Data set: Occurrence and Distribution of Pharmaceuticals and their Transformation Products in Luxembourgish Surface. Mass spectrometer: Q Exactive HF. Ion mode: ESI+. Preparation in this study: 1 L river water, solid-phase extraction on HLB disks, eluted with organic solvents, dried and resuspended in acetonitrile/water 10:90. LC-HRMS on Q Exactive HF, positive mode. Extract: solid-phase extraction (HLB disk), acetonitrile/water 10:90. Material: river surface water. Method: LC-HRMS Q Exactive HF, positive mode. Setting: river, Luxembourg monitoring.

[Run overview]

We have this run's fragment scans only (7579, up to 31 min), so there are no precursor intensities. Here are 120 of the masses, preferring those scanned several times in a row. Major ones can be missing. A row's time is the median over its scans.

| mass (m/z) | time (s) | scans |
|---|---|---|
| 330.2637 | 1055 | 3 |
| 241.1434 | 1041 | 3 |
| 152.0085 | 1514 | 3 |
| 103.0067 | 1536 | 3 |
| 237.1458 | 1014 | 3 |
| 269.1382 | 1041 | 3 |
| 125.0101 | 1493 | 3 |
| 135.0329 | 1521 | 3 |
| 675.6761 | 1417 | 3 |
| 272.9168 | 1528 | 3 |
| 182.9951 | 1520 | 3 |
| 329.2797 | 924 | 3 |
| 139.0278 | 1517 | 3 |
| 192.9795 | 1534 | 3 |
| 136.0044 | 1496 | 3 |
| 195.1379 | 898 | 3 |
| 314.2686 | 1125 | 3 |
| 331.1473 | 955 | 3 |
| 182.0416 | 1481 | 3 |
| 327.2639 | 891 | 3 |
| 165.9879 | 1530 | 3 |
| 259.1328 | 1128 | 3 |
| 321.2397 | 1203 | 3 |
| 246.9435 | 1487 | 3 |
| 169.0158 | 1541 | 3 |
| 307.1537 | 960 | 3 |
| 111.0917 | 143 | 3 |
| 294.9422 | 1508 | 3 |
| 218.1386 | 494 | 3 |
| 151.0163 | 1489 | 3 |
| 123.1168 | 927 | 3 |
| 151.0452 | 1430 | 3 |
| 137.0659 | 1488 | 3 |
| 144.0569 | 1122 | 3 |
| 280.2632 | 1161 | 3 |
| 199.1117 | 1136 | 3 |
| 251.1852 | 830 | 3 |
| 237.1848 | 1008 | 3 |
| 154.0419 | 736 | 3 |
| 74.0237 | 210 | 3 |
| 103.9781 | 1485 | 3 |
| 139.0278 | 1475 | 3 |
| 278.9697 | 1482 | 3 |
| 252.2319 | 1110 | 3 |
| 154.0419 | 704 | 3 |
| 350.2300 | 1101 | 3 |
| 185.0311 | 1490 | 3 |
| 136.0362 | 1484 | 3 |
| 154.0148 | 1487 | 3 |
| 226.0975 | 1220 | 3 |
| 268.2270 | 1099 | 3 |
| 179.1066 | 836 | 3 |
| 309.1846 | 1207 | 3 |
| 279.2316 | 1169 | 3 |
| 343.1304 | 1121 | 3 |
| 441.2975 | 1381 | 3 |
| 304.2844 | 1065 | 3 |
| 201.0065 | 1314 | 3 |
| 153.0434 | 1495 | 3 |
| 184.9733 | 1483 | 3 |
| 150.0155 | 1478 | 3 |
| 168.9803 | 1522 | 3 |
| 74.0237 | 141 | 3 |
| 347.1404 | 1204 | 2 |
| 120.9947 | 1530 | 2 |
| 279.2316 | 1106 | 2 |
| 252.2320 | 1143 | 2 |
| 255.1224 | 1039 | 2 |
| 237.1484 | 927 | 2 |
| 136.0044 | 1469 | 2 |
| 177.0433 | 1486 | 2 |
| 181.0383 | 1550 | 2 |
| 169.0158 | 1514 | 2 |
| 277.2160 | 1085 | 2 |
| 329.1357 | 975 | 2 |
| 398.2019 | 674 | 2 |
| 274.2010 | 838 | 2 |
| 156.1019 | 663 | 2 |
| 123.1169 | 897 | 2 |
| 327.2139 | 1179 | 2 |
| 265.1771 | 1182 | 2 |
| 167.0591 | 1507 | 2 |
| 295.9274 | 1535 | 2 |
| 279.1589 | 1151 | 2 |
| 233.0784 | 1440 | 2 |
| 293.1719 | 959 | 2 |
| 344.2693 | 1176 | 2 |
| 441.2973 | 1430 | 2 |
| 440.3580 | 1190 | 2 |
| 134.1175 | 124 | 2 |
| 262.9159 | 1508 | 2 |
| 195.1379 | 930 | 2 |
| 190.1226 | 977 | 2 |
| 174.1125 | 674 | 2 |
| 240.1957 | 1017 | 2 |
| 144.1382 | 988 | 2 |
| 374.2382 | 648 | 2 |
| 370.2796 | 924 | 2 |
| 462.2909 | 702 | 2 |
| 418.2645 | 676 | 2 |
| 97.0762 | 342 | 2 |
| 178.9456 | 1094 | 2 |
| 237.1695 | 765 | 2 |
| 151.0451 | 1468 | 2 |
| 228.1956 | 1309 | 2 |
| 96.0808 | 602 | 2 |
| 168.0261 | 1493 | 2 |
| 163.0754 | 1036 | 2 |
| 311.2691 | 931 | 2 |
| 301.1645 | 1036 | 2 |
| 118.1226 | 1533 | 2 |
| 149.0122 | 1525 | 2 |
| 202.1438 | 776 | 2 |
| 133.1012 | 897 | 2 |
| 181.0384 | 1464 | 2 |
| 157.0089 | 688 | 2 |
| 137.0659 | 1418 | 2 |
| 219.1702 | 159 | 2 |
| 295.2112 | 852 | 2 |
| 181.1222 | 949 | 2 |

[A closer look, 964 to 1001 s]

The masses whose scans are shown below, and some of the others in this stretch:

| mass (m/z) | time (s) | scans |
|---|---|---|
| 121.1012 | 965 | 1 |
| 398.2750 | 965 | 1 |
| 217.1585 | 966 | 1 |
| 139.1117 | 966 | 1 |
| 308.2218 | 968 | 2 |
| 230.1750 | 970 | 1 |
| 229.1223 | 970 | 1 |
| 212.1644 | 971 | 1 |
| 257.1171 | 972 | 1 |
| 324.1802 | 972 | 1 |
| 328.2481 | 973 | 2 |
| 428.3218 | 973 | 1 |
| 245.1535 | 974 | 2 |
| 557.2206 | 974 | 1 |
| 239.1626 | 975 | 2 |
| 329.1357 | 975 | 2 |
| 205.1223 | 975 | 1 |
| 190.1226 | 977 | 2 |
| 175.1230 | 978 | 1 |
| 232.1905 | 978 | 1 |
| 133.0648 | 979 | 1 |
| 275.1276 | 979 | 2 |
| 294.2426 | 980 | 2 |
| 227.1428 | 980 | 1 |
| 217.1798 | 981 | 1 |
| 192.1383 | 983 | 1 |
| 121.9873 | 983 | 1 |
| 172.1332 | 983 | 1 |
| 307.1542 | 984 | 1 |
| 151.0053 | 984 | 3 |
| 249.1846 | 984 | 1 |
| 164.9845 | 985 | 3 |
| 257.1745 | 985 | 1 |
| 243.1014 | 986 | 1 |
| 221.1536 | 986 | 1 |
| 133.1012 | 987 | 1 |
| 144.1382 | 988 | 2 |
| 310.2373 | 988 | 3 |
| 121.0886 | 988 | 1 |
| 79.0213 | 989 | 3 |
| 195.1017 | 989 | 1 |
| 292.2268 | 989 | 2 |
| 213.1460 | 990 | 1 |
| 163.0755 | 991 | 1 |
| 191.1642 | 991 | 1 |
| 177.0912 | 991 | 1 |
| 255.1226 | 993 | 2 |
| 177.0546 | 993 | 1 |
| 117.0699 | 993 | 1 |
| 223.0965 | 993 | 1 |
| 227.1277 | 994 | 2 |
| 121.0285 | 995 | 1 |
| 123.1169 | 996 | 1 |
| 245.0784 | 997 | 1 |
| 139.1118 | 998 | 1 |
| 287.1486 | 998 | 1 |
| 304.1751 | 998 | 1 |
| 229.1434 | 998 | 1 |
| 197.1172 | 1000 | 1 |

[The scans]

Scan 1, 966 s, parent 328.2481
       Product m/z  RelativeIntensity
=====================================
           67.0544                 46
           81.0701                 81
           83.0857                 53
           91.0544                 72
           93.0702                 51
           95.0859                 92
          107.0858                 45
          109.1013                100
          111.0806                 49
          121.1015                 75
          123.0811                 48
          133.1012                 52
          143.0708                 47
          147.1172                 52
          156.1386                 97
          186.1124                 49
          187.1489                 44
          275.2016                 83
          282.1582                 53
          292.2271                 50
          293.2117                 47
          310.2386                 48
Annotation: Ion formula C18H34NO4+; adduct and structure open. (p = 1.00).
Fragment ions: 310.2386 C18H32NO3+; 293.2117 C18H29O3+; 292.2271 C18H30NO2+; 275.2016 C18H27O2+; 186.1124 C9H16NO3+; 156.1386 C9H18NO+; 147.1172 C11H15+; 143.0708 C7H11O3+; 133.1012 C10H13+; 123.0811 C8H11O+; 121.1015 C9H13+; 111.0806 C7H11O+; 109.1013 C8H13+; 107.0858 C8H11+; 95.0859 C7H11+; 93.0702 C7H9+; 91.0544 C7H7+; 83.0857 C6H11+; 81.0701 C6H9+; 67.0544 C5H7+

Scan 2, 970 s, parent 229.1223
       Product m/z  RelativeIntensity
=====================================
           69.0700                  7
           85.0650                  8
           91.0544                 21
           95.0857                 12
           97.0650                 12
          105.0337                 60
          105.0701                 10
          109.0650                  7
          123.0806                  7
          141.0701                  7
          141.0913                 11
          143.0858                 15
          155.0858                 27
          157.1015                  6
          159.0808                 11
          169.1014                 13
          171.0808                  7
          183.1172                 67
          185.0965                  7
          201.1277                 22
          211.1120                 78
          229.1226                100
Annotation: Ion formula C15H17O2+; adduct and structure open. (p = 1.00).
Fragment ions: 229.1226 precursor; 211.1120 C15H15O+; 201.1277 C14H17O+; 185.0965 C13H13O+; 183.1172 C14H15+; 171.0808 C12H11O+; 169.1014 C13H13+; 159.0808 C11H11O+; 157.1015 C12H13+; 155.0858 C12H11+; 143.0858 C11H11+; 141.0913 C8H13O2+; 141.0701 C11H9+; 123.0806 C8H11O+; 109.0650 C7H9O+; 105.0701 C8H9+; 105.0337 C7H5O+; 97.0650 C6H9O+; 95.0857 C7H11+; 91.0544 C7H7+; 85.0650 C5H9O+; 69.0700 C5H9+

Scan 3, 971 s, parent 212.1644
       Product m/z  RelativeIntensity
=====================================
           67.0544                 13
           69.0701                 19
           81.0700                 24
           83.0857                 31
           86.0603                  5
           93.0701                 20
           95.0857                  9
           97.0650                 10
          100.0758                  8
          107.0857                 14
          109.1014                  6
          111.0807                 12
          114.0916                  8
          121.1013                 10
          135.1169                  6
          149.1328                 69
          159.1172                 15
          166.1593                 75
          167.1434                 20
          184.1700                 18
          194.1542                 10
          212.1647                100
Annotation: Ion formula C12H22NO2+; adduct and structure open. (p = 1.00).
Fragment ions: 212.1647 precursor; 194.1542 C12H20NO+; 184.1700 C11H22NO+; 167.1434 C11H19O+; 166.1593 C11H20N+; 159.1172 C12H15+; 149.1328 C11H17+; 135.1169 C10H15+; 121.1013 C9H13+; 114.0916 C6H12NO+; 111.0807 C7H11O+; 109.1014 C8H13+; 107.0857 C8H11+; 100.0758 C5H10NO+; 97.0650 C6H9O+; 95.0857 C7H11+; 93.0701 C7H9+; 86.0603 C4H8NO+; 83.0857 C6H11+; 81.0700 C6H9+; 69.0701 C5H9+; 67.0544 C5H7+

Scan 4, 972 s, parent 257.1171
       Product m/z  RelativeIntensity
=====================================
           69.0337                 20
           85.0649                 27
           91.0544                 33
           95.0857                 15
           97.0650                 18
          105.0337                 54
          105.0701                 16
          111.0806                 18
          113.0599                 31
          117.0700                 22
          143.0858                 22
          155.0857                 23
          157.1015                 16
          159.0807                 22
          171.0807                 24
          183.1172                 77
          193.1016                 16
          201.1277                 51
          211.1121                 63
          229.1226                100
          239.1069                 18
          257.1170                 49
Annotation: Ion formula C16H17O3+; adduct and structure open. (p = 0.99).
Fragment ions: 257.1170 precursor; 239.1069 C16H15O2+; 229.1226 C15H17O2+; 211.1121 C15H15O+; 201.1277 C14H17O+; 193.1016 C15H13+; 183.1172 C14H15+; 171.0807 C12H11O+; 159.0807 C11H11O+; 157.1015 C12H13+; 155.0857 C12H11+; 143.0858 C11H11+; 117.0700 C9H9+; 113.0599 C6H9O2+; 111.0806 C7H11O+; 105.0701 C8H9+; 105.0337 C7H5O+; 97.0650 C6H9O+; 95.0857 C7H11+; 91.0544 C7H7+; 85.0649 C5H9O+; 69.0337 C4H5O+

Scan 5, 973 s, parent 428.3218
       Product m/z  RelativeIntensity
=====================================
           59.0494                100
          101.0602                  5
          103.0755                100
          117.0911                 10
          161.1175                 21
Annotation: C20H46NO8+; most likely C20H42O8 as [M+NH4]+. No structure assigned. (p = 0.97). Class: Organooxygen compounds.
Structure candidates for C20H42O8 [M+NH4]+, most likely first: CC(O)COC(C)COC(C)COC(C)COC(C)COC(C)COCCO (in silico): 0.13; CC(CO)OCC(C)OCC(C)OCC(C)OCC(C)OCC(C)OCCO (in silico): 0.04; none of these: 0.83
Fragment ions: 161.1175 C8H17O3+; 117.0911 C6H13O2+; 103.0755 C5H11O2+; 101.0602 C5H9O2+; 59.0494 C3H7O+

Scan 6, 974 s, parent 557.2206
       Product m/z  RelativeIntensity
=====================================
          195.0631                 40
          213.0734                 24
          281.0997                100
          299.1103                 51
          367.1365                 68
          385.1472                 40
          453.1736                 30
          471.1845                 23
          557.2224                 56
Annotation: Likely CC(O)CC(=O)OC(C)CC(=O)OC(C)CC(=O)OC(C)CC(=O)OC(C)CC(=O)OC(C)CC(=O)O (C24H38O13, [M+Na]+). (p = 0.79).
Structure candidates for C24H38O13 [M+Na]+, most likely first: CC(O)CC(=O)OC(C)CC(=O)OC(C)CC(=O)OC(C)CC(=O)OC(C)CC(=O)OC(C)CC(=O)O: 0.79; none of these: 0.21
Fragment ions: 557.2224 precursor; 453.1736 C20H30NaO10+; 385.1472 C16H26NaO9+; 367.1365 C16H24NaO8+; 299.1103 C12H20NaO7+; 281.0997 C12H18NaO6+; 213.0734 C8H14NaO5+; 195.0631 C8H12NaO4+

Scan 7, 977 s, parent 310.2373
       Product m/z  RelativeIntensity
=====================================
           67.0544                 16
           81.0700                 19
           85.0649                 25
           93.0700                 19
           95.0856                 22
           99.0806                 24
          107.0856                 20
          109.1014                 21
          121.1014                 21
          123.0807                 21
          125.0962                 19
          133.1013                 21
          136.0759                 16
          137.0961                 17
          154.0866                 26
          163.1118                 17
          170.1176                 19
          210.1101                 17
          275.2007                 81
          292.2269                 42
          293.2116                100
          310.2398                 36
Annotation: Ion formula C18H32NO3+; adduct and structure open. (p = 1.00).
Fragment ions: 310.2398 precursor; 293.2116 C18H29O3+; 292.2269 C18H30NO2+; 275.2007 C18H27O2+; 170.1176 C9H16NO2+; 163.1118 C11H15O+; 154.0866 C8H12NO2+; 137.0961 C9H13O+; 136.0759 C8H10NO+; 133.1013 C10H13+; 125.0962 C8H13O+; 123.0807 C8H11O+; 121.1014 C9H13+; 109.1014 C8H13+; 107.0856 C8H11+; 99.0806 C6H11O+; 95.0856 C7H11+; 93.0700 C7H9+; 85.0649 C5H9O+; 81.0700 C6H9+; 67.0544 C5H7+

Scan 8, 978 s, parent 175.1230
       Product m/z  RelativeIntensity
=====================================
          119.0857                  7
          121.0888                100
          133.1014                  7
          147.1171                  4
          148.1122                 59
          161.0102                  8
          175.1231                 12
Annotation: C11H15N2+; most likely C11H14N2 as [M+H]+. No structure assigned. (p = 0.95).
Fragment ions: 175.1231 precursor; 148.1122 C10H14N+; 133.1014 C10H13+; 121.0888 C8H11N+•; 119.0857 C9H11+

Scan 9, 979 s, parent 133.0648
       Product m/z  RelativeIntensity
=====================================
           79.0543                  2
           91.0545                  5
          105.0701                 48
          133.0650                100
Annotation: Ion formula C9H9O+; adduct and structure open. (p = 1.00).
Fragment ions: 133.0650 precursor; 105.0701 C8H9+; 91.0545 C7H7+; 79.0543 C6H7+

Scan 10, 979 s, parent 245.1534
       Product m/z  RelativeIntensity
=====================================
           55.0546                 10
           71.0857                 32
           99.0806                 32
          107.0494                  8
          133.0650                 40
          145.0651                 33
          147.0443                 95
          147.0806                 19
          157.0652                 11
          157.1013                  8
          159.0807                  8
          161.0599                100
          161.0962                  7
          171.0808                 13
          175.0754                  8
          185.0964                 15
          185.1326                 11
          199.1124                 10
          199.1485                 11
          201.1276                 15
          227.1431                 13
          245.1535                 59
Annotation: Ion formula C16H21O2+; adduct and structure open. (p = 1.00).
Fragment ions: 245.1535 precursor; 227.1431 C16H19O+; 201.1276 C14H17O+; 199.1485 C15H19+; 199.1124 C14H15O+; 185.1326 C14H17+; 185.0964 C13H13O+; 175.0754 C11H11O2+; 171.0808 C12H11O+; 161.0962 C11H13O+; 161.0599 C10H9O2+; 159.0807 C11H11O+; 157.1013 C12H13+; 157.0652 C11H9O+; 147.0806 C10H11O+; 147.0443 C9H7O2+; 145.0651 C10H9O+; 133.0650 C9H9O+; 107.0494 C7H7O+; 99.0806 C6H11O+; 71.0857 C5H11+; 55.0546 C4H7+

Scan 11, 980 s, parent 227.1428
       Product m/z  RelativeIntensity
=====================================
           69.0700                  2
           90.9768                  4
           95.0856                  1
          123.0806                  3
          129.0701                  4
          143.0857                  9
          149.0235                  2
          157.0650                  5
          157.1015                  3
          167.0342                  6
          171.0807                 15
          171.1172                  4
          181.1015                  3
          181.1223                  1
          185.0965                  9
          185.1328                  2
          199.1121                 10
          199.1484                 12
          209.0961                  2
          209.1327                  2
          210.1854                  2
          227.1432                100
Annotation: Ion formula C16H19O+; adduct and structure open. (p = 1.00).
Fragment ions: 227.1432 precursor; 209.1327 C16H17+; 199.1484 C15H19+; 199.1121 C14H15O+; 185.1328 C14H17+; 185.0965 C13H13O+; 181.1015 C14H13+; 171.1172 C13H15+; 171.0807 C12H11O+; 157.1015 C12H13+; 157.0650 C11H9O+; 143.0857 C11H11+; 129.0701 C10H9+; 123.0806 C8H11O+; 95.0856 C7H11+; 69.0700 C5H9+

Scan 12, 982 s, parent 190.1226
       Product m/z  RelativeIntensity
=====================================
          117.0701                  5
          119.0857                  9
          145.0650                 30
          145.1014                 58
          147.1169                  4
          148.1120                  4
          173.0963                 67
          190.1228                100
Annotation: Ion formula C12H16NO+; adduct and structure open. (p = 1.00).
Fragment ions: 190.1228 precursor; 173.0963 C12H13O+; 148.1120 C10H14N+; 147.1169 C11H15+; 145.1014 C11H13+; 145.0650 C10H9O+; 119.0857 C9H11+; 117.0701 C9H9+

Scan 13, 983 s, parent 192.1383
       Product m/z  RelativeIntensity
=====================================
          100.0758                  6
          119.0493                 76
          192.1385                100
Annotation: Ion formula C12H18NO+; adduct and structure open. (p = 1.00). Class: Benzene and substituted derivatives.
Fragment ions: 192.1385 precursor; 119.0493 C8H7O+; 100.0758 C5H10NO+

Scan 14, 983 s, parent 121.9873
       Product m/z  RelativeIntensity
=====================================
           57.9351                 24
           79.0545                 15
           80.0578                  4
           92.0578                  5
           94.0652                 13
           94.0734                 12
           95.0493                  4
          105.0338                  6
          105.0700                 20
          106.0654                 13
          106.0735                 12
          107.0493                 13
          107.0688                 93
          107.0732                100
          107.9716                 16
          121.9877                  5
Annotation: Unassigned.

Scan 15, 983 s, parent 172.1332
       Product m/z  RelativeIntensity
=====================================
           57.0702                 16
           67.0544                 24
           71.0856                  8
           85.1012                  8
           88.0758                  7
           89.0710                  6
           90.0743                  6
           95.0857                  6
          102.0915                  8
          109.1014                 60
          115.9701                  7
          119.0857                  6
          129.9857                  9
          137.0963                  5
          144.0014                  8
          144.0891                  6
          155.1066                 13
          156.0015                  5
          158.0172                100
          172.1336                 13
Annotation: Ion formula C9H18NO2+; adduct and structure open. (p = 0.96).
Fragment ions: 172.1336 precursor; 155.1066 C9H15O2+; 137.0963 C9H13O+; 119.0857 C9H11+; 109.1014 C8H13+; 102.0915 C5H12NO+; 95.0857 C7H11+; 88.0758 C4H10NO+; 85.1012 C6H13+; 71.0856 C5H11+; 67.0544 C5H7+; 57.0702 C4H9+

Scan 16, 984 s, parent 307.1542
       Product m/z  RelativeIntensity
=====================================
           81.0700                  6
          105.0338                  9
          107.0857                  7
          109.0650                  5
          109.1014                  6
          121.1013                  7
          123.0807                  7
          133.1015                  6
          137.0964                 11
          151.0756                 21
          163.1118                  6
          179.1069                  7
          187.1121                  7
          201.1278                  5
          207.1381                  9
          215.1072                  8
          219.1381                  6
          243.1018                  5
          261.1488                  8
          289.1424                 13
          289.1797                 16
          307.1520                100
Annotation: Precursor loses CH2O2 to 261.1488. By mass alone: 137.0964 C9H13O+, 133.1015 C10H13+, 123.0807 C8H11O+, 121.1013 C9H13+, 109.1014 C8H13+, 109.0650 C7H9O+, 107.0857 C8H11+, 81.0700 C6H9+.

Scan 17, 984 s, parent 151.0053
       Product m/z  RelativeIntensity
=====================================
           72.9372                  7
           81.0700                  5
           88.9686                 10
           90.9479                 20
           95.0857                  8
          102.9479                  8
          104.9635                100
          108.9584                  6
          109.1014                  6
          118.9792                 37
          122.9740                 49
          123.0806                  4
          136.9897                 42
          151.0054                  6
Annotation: Likely inorganic or metal-containing ion. (p = 0.80)

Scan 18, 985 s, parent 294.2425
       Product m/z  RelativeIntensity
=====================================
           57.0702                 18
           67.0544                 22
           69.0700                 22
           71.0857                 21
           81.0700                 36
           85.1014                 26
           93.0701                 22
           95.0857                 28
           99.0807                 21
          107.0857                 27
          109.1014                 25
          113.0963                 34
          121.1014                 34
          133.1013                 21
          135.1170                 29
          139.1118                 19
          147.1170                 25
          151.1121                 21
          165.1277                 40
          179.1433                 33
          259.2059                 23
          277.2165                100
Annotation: Ion formula C18H32NO2+; adduct and structure open. (p = 1.00).
Fragment ions: 277.2165 C18H29O2+; 259.2059 C18H27O+; 179.1433 C12H19O+; 165.1277 C11H17O+; 151.1121 C10H15O+; 147.1170 C11H15+; 139.1118 C9H15O+; 135.1170 C10H15+; 133.1013 C10H13+; 121.1014 C9H13+; 113.0963 C7H13O+; 109.1014 C8H13+; 107.0857 C8H11+; 99.0807 C6H11O+; 95.0857 C7H11+; 93.0701 C7H9+; 85.1014 C6H13+; 81.0700 C6H9+; 71.0857 C5H11+; 69.0700 C5H9+; 67.0544 C5H7+; 57.0702 C4H9+

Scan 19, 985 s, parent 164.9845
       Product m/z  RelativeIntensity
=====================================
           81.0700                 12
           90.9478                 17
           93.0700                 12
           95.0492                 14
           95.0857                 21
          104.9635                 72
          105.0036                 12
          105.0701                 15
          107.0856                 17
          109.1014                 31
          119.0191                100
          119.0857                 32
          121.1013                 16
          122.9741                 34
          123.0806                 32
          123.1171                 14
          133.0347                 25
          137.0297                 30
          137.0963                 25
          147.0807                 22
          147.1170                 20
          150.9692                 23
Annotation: Precursor loses C2H2O to 122.9741, C2H4O2 to 104.9635.

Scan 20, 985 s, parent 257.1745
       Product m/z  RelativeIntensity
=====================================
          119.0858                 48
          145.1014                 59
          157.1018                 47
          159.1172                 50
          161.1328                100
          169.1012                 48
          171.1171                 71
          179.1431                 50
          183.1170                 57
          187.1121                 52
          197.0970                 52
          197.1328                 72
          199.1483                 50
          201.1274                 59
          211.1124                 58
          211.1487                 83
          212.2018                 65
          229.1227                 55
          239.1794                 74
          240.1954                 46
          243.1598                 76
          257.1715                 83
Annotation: A weak lead: FA 13:2;O2 methyl ester, C14H24O4, [M+H]+. (p = 0.52).
Fragment ions: 243.1598 C13H23O4+; 187.1121 C13H15O+; 179.1431 C12H19O+; 171.1171 C13H15+; 169.1012 C13H13+; 161.1328 C12H17+; 159.1172 C12H15+; 157.1018 C12H13+; 145.1014 C11H13+; 119.0858 C9H11+

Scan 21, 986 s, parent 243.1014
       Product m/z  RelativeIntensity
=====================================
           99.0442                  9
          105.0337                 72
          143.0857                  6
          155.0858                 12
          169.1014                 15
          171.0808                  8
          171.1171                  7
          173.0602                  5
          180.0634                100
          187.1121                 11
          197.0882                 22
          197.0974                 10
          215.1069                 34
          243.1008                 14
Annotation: Ion formula probably C15H15O3+. (p = 0.77).
Fragment ions: 243.1008 precursor; 215.1069 C14H15O2+; 187.1121 C13H15O+; 173.0602 C11H9O2+; 171.1171 C13H15+; 171.0808 C12H11O+; 169.1014 C13H13+; 155.0858 C12H11+; 143.0857 C11H11+; 105.0337 C7H5O+; 99.0442 C5H7O2+

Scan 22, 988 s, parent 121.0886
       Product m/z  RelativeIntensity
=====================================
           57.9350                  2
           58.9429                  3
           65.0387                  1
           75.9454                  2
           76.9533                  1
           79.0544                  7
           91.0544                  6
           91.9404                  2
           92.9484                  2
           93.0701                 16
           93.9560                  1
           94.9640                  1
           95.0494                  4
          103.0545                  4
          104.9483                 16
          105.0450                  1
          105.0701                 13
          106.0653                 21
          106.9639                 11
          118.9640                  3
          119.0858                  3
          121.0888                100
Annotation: By mass alone: 106.0653 C7H8N+, 105.0701 C8H9+, 93.0701 C7H9+, 91.0544 C7H7+, 79.0544 C6H7+, 65.0387 C5H5+. Possible markers: 91.0544 (benzyl or tropylium).

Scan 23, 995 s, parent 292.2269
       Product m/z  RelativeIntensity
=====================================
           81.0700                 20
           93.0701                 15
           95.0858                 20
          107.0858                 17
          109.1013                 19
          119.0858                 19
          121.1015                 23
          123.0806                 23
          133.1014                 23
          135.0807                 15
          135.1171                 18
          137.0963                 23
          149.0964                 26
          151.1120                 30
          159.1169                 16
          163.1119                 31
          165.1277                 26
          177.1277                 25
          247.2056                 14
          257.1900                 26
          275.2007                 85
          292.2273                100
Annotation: Ion formula probably C18H30NO2+. (p = 0.79).
Fragment ions: 292.2273 precursor; 275.2007 C18H27O2+; 257.1900 C18H25O+; 247.2056 C17H27O+; 177.1277 C12H17O+; 165.1277 C11H17O+; 163.1119 C11H15O+; 159.1169 C12H15+; 151.1120 C10H15O+; 149.0964 C10H13O+; 137.0963 C9H13O+; 135.1171 C10H15+; 135.0807 C9H11O+; 133.1014 C10H13+; 123.0806 C8H11O+; 121.1015 C9H13+; 119.0858 C9H11+; 109.1013 C8H13+; 107.0858 C8H11+; 95.0858 C7H11+; 93.0701 C7H9+; 81.0700 C6H9+

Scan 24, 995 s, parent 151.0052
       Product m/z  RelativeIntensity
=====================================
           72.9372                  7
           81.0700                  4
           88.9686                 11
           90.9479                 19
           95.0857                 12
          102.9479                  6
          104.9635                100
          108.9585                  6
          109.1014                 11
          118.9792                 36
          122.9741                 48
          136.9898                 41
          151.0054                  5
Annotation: Likely inorganic or metal-containing ion. (p = 0.80)

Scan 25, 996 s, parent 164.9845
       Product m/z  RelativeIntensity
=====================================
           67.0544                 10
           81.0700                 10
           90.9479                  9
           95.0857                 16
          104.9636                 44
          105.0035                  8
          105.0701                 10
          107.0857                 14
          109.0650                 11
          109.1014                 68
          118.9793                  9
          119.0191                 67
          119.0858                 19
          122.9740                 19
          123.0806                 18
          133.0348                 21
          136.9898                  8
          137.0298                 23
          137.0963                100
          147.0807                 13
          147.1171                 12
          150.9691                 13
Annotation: Likely iron adduct ion: FeC3H9O4+. This scan alone may not settle the call. (p = 0.95)

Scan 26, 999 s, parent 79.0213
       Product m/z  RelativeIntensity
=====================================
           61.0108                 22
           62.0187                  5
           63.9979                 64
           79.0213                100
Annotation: Dimethyl sulfoxide, C[S+](C)[O-]; C2H6OS, [M+H]+. No standard was run. (p = 0.90).
Structure candidates for C2H6OS [M+H]+, most likely first: Dimethyl sulfoxide, C[S+](C)[O-]: 0.90; none of these: 0.10
Fragment ions: 79.0213 precursor; 61.0108 C2H5S+

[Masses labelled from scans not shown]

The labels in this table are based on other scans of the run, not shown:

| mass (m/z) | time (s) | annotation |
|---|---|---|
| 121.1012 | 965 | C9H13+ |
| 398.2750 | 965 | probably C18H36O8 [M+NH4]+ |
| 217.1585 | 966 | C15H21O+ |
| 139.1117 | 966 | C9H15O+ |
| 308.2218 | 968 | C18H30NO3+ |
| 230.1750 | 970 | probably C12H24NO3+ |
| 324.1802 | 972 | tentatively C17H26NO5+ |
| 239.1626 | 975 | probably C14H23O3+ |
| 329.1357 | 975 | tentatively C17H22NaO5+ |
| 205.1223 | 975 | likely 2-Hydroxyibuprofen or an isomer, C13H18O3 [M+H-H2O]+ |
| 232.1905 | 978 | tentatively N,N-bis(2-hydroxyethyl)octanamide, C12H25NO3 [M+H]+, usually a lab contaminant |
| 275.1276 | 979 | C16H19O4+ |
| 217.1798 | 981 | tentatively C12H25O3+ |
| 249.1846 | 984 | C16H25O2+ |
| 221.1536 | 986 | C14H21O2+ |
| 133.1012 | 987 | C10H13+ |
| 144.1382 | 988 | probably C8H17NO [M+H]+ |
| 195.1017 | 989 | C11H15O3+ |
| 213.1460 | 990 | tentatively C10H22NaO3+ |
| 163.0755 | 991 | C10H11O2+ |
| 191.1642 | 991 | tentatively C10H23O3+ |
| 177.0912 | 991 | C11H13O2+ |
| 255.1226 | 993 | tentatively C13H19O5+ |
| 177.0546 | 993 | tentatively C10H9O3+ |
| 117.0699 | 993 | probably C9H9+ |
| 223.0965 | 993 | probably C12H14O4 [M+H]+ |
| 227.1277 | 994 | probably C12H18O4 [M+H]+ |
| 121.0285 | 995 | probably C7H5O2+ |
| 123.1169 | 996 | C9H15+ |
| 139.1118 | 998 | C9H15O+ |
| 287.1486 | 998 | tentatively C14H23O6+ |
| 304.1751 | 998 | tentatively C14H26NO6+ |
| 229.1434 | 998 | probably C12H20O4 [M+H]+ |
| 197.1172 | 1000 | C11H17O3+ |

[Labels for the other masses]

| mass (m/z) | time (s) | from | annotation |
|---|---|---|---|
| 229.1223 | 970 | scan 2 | C15H17O2+ |
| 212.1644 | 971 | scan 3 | C12H22NO2+ |
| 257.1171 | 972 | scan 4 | C16H17O3+ |
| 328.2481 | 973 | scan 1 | C18H34NO4+ |
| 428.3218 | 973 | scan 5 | probably C20H42O8 [M+NH4]+ |
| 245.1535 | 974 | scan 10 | C16H21O2+ |
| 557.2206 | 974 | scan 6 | likely CC(O)CC(=O)OC(C)CC(=O)OC(C)CC(=O)OC(C)CC(=O)OC(C)CC(=O)OC(C)CC(=O)O, C24H38O13 [M+Na]+, usually a lab contaminant |
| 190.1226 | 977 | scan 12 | C12H16NO+ |
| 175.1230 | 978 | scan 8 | probably C11H14N2 [M+H]+ |
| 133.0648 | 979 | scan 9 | C9H9O+ |
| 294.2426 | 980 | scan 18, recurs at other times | C18H32NO2+ (perhaps background, or a peak's tail) |
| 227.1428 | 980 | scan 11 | C16H19O+ |
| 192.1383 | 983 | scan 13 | C12H18NO+ |
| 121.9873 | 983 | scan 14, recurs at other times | unassigned (perhaps background, or a peak's tail) |
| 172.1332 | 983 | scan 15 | C9H18NO2+ |
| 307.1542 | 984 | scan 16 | unassigned |
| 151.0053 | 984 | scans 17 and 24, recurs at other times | probably an inorganic or metal-containing ion (perhaps background, or a peak's tail) |
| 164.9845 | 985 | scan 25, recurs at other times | probably an iron adduct ion (perhaps background, or a peak's tail) |
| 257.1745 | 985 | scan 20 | tentatively FA 13:2;O2 methyl ester, C14H24O4 [M+H]+ |
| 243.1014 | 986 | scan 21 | tentatively C15H15O3+ |
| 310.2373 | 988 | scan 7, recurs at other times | C18H32NO3+ (perhaps background, or a peak's tail) |
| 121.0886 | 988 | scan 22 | unassigned |
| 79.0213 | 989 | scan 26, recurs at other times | Dimethyl sulfoxide, C2H6OS [M+H]+, usually a lab contaminant (perhaps background, or a peak's tail) |
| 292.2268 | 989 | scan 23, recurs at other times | tentatively C18H30NO2+ (perhaps background, or a peak's tail) |
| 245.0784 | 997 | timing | probably [M+Na]+ of the molecule that gives 223.0965 (C12H14O4) |

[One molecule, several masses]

- At 993 s, 2 masses probably come from one molecule, C12H14O4: 223.0965 [M+H]+ and 245.0784 [M+Na]+.